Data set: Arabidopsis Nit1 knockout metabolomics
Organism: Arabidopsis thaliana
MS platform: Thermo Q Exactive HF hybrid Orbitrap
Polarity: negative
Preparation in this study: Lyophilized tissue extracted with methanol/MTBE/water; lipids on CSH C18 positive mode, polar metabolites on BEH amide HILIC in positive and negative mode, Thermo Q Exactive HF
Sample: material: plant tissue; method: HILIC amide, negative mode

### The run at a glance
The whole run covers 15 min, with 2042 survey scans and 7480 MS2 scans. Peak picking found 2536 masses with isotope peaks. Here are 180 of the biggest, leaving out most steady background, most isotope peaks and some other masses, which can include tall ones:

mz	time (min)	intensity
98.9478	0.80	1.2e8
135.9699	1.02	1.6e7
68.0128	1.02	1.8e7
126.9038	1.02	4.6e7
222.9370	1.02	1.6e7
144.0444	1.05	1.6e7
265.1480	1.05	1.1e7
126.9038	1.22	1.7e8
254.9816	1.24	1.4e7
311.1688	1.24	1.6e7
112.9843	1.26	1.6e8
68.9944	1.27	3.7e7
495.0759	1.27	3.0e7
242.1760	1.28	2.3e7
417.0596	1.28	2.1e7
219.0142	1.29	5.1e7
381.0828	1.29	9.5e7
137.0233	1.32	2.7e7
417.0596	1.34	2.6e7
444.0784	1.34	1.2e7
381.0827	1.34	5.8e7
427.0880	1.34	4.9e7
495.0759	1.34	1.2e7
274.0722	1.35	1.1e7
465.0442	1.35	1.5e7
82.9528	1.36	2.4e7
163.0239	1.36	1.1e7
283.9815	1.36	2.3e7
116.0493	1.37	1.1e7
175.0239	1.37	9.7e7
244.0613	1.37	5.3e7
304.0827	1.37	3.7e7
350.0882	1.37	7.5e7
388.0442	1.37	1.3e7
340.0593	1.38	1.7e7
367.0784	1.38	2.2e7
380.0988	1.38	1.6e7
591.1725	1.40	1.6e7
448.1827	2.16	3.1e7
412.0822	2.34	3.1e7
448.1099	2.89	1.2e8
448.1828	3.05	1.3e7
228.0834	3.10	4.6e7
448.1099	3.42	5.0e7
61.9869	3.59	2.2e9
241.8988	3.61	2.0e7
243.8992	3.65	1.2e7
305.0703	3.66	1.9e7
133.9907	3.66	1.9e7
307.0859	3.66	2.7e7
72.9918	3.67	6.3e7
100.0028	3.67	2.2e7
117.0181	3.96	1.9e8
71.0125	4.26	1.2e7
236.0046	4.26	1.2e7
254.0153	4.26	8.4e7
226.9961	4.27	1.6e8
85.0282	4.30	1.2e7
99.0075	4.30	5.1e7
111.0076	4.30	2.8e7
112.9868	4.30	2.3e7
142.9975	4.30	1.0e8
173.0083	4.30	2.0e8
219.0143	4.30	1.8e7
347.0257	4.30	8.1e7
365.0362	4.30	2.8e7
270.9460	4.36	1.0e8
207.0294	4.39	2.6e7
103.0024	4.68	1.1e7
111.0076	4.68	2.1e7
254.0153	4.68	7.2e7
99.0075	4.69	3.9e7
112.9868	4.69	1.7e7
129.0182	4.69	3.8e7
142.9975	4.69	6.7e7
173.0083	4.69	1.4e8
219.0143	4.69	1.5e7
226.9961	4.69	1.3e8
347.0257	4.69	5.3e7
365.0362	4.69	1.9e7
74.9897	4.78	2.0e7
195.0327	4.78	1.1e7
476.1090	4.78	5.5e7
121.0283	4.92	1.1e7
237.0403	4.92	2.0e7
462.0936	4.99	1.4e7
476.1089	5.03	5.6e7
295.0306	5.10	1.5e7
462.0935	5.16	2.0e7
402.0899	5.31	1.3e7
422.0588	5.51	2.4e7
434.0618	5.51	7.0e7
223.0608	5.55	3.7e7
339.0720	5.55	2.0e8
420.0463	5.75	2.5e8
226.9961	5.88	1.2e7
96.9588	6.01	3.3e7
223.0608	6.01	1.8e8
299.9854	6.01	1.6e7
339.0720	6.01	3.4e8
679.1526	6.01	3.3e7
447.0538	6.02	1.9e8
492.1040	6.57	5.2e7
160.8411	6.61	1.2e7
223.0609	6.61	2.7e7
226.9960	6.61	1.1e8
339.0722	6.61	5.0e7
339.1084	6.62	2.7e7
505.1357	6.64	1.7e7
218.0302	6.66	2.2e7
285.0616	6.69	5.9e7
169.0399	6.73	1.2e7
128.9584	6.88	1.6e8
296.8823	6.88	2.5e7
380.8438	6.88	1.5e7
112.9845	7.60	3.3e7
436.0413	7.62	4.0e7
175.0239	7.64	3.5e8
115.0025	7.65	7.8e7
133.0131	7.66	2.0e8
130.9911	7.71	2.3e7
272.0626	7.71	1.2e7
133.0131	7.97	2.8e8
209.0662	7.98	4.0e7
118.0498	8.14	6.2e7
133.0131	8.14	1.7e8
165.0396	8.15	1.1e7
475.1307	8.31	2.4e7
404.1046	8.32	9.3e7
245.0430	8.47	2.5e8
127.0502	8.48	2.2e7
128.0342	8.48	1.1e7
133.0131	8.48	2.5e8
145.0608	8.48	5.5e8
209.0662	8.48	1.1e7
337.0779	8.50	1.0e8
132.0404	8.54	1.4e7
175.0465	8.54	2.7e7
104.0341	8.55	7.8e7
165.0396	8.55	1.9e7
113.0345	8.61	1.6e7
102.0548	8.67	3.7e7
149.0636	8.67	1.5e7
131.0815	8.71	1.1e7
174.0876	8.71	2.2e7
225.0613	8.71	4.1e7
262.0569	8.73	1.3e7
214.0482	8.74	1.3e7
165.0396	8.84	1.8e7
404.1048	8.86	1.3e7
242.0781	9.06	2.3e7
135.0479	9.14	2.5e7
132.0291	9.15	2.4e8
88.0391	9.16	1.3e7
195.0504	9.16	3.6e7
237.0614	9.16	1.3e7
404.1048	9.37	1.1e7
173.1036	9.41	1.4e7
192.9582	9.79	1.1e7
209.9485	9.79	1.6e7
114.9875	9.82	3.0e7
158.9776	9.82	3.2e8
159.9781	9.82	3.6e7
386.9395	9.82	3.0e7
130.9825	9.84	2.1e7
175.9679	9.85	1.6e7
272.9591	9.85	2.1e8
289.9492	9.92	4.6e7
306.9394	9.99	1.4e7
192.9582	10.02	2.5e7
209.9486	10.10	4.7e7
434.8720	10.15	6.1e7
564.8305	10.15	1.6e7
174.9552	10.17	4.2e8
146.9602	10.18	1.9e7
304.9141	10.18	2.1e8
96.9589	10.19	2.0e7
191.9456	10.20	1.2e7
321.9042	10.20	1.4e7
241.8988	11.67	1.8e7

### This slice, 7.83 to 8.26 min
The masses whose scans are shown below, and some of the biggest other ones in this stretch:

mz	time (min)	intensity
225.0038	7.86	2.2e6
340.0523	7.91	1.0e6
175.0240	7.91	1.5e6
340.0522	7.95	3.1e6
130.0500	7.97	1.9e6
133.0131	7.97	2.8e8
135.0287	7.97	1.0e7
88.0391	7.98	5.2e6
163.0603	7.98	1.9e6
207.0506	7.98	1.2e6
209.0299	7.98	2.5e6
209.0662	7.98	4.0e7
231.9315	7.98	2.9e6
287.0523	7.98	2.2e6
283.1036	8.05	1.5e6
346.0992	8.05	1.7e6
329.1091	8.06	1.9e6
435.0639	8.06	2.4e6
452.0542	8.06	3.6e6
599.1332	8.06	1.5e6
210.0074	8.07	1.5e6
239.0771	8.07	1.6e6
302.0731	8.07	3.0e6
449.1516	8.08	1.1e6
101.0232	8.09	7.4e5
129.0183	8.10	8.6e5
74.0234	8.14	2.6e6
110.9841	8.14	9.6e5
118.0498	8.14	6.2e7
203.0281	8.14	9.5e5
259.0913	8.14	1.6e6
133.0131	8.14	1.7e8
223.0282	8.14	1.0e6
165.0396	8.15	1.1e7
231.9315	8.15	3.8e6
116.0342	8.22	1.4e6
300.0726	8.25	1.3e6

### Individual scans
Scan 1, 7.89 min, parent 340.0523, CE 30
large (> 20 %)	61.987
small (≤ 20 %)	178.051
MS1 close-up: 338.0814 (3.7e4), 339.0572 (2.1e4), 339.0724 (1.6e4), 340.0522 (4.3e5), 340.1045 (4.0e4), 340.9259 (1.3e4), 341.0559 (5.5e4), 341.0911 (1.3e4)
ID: Formula candidates: C14H14NO7S- 0.17.

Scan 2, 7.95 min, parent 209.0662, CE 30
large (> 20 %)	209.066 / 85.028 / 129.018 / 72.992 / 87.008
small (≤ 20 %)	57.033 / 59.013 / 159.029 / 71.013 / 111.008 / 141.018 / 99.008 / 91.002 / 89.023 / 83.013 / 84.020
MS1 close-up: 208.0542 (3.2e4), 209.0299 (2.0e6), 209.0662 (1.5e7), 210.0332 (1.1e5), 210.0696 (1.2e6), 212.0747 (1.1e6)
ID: C7H13O7-; most likely C7H14O7 as [M-H]-. No structure assigned.
Candidates for C7H14O7 [M-H]-, with the chance of each: 2,4,5,6-tetrahydroxy-3-methoxyhexanoic acid, COC(C(O)C(=O)O)C(O)C(O)CO (in silico), p=0.12 | COC(CO)C(O)C(O)C(O)C(=O)O (in silico), p=0.03 | not listed, p=0.85

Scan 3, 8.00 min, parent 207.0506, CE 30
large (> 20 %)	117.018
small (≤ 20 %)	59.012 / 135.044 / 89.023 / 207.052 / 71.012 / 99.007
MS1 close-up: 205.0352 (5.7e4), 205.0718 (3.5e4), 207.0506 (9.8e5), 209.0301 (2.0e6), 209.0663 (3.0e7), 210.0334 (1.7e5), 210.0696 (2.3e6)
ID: The ion is C7H11O7-.

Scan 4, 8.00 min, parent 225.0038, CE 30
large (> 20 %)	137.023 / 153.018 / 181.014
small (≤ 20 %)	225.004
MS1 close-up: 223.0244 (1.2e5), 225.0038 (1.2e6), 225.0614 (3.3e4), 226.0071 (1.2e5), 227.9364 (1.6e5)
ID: The ion is C9H5O7-.

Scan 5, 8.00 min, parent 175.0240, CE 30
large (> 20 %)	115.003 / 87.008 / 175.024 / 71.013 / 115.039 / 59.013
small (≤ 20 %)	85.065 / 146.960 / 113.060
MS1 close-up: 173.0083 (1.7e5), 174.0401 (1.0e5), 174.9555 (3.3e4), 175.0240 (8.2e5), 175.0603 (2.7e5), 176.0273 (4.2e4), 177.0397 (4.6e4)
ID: C6H8O6, seen as [M-H]-. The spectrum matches Ascorbic acid, O=C1OC(C(O)CO)C(O)=C1O (MSI level 2). The spectrum does not separate it from OCC(O)c1oc(O)c(O)c1O.

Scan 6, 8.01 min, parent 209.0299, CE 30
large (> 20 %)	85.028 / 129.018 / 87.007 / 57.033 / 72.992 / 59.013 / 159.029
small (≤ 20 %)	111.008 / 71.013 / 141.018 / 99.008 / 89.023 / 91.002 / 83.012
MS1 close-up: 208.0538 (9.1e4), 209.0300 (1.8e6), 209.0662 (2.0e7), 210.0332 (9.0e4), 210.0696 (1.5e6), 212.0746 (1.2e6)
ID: The ion is C6H9O8-.

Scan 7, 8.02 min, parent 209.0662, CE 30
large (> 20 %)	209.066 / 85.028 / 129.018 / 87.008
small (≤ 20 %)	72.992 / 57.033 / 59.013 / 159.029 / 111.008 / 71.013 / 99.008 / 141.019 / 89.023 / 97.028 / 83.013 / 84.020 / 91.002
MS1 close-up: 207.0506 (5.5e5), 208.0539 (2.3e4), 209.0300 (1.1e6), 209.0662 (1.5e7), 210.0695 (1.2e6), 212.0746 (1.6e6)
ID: C7H13O7-; most likely C7H14O7 as [M-H]-. No structure assigned.
Candidates for C7H14O7 [M-H]-, with the chance of each: 2,4,5,6-tetrahydroxy-3-methoxyhexanoic acid, COC(C(O)C(=O)O)C(O)C(O)CO (in silico), p=0.12 | COC(CO)C(O)C(O)C(O)C(=O)O (in silico), p=0.03 | not listed, p=0.85

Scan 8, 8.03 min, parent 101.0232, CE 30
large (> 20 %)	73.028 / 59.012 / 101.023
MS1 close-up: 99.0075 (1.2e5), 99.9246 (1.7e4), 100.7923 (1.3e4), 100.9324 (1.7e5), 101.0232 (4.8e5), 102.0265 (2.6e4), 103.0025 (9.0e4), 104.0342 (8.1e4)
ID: The ion is C4H5O3-.

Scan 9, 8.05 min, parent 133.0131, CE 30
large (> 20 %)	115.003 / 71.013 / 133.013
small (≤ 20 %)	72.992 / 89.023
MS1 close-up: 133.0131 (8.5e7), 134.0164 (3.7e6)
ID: The ion is C4H5O5-.

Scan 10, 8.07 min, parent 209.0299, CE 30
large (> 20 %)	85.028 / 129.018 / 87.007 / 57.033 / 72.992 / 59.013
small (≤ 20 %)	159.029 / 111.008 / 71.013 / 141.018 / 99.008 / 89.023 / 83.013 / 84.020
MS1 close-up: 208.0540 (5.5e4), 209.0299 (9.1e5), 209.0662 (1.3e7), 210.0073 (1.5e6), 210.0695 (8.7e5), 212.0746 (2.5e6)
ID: The ion is C6H9O8-.

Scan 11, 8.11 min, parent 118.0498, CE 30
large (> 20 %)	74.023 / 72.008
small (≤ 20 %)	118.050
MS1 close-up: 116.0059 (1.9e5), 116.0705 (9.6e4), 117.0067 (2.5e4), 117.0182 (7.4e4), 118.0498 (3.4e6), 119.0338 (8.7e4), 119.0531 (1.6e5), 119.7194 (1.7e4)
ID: [M-H]- of C4H9NO3: threonine, CC(O)C(N)C(=O)O.
Candidates for C4H9NO3 [M-H]-, with the chance of each: threonine, CC(O)C(N)C(=O)O, p=0.93 | not listed, p=0.07

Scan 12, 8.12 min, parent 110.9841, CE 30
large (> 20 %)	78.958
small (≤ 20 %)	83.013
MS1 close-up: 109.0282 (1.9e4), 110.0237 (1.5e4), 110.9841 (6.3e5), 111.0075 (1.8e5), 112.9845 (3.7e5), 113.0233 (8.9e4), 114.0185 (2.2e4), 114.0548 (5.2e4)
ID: Best ion formula, uncertain: CH4O4P-.
Candidates for CH5O4P [M-H]-, with the chance of each: Methyl dihydrogen phosphate, COP(=O)(O)O, p=0.20 | (Hydroxymethyl)phosphonic acid, O=P(O)(O)CO, p=0.05 | not listed, p=0.75

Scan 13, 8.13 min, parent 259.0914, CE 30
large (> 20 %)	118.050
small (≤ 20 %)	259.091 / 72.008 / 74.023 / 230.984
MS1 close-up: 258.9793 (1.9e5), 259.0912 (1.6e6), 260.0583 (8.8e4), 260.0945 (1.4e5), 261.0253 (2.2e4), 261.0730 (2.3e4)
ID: Formula candidates: C10H15N2O6- 0.47. Low-mass fragments fit 118.050 C4H8NO3-, 74.023 C2H4NO2-, 72.008 C2H2NO2-.

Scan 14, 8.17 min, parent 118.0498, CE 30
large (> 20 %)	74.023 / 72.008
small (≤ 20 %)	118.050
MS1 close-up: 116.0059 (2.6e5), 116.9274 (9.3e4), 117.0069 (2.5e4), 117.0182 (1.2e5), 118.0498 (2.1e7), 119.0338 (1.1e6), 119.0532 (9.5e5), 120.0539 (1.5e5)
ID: C4H8NO3-; most likely C4H9NO3 as [M-H]-. No structure assigned. This scan alone may not settle the call.
Candidates for C4H9NO3 [M-H]-, with the chance of each: threonine, CC(O)C(N)C(=O)O, p=0.31 | 2,3-dihydroxybutanamide, CC(O)C(O)C(N)=O, p=0.15 | O-methylserine, COCC(N)C(=O)O, p=0.09 | not listed, p=0.45

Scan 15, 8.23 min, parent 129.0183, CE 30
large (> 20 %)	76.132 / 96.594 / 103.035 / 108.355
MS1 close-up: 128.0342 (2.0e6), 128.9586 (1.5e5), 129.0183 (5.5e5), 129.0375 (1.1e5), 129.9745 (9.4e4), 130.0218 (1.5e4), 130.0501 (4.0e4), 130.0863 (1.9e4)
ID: Best ion formula, uncertain: C5H5O4-. Another ion of the same compound would help confirm this. Some main peaks are unassigned, so the spectrum may be mixed.

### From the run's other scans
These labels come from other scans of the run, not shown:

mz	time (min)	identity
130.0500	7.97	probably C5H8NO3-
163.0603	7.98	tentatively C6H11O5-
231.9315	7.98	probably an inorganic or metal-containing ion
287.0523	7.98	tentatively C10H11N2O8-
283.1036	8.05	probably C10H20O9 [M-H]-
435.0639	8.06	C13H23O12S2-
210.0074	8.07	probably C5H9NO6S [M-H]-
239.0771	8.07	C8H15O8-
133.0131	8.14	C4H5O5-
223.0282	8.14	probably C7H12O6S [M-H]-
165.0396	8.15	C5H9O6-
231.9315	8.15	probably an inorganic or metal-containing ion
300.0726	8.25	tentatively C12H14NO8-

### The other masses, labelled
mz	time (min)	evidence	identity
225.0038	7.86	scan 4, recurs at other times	C9H5O7- (perhaps background, or a peak's tail)
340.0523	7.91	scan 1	unknown
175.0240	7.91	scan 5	putatively Ascorbic acid or an isomer, C6H8O6 [M-H]-
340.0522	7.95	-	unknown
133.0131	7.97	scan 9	C4H5O5-
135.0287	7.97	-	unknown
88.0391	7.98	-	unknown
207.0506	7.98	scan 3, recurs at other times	C7H11O7- (perhaps background, or a peak's tail)
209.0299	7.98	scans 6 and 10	C6H9O8-
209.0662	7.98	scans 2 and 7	probably C7H14O7 [M-H]-
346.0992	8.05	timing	probably [M+NO3]- of the molecule that gives 283.1036 (C10H20O9)
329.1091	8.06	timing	probably [M+HCOO]- of the molecule that gives 283.1036 (C10H20O9)
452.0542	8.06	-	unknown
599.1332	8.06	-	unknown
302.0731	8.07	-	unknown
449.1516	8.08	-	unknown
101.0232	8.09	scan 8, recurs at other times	C4H5O3- (perhaps background, or a peak's tail)
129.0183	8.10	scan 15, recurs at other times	tentatively C5H5O4- (the spectrum may be mixed) (perhaps background, or a peak's tail)
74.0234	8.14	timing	probably an in-source fragment of the molecule that gives 118.0498 (threonine)
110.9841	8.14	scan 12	tentatively CH4O4P-
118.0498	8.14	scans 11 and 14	threonine, C4H9NO3 [M-H]-
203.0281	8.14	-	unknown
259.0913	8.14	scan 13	unknown
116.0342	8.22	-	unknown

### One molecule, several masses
- At 8.05 min, 3 masses probably come from one molecule, C10H20O9: 283.1036 [M-H]-, 329.1091 [M+HCOO]- and 346.0992 [M+NO3]-.
- At 8.14 min, 2 masses probably come from one molecule, threonine (C4H9NO3): 118.0498 [M-H]- and 74.0234 fragment.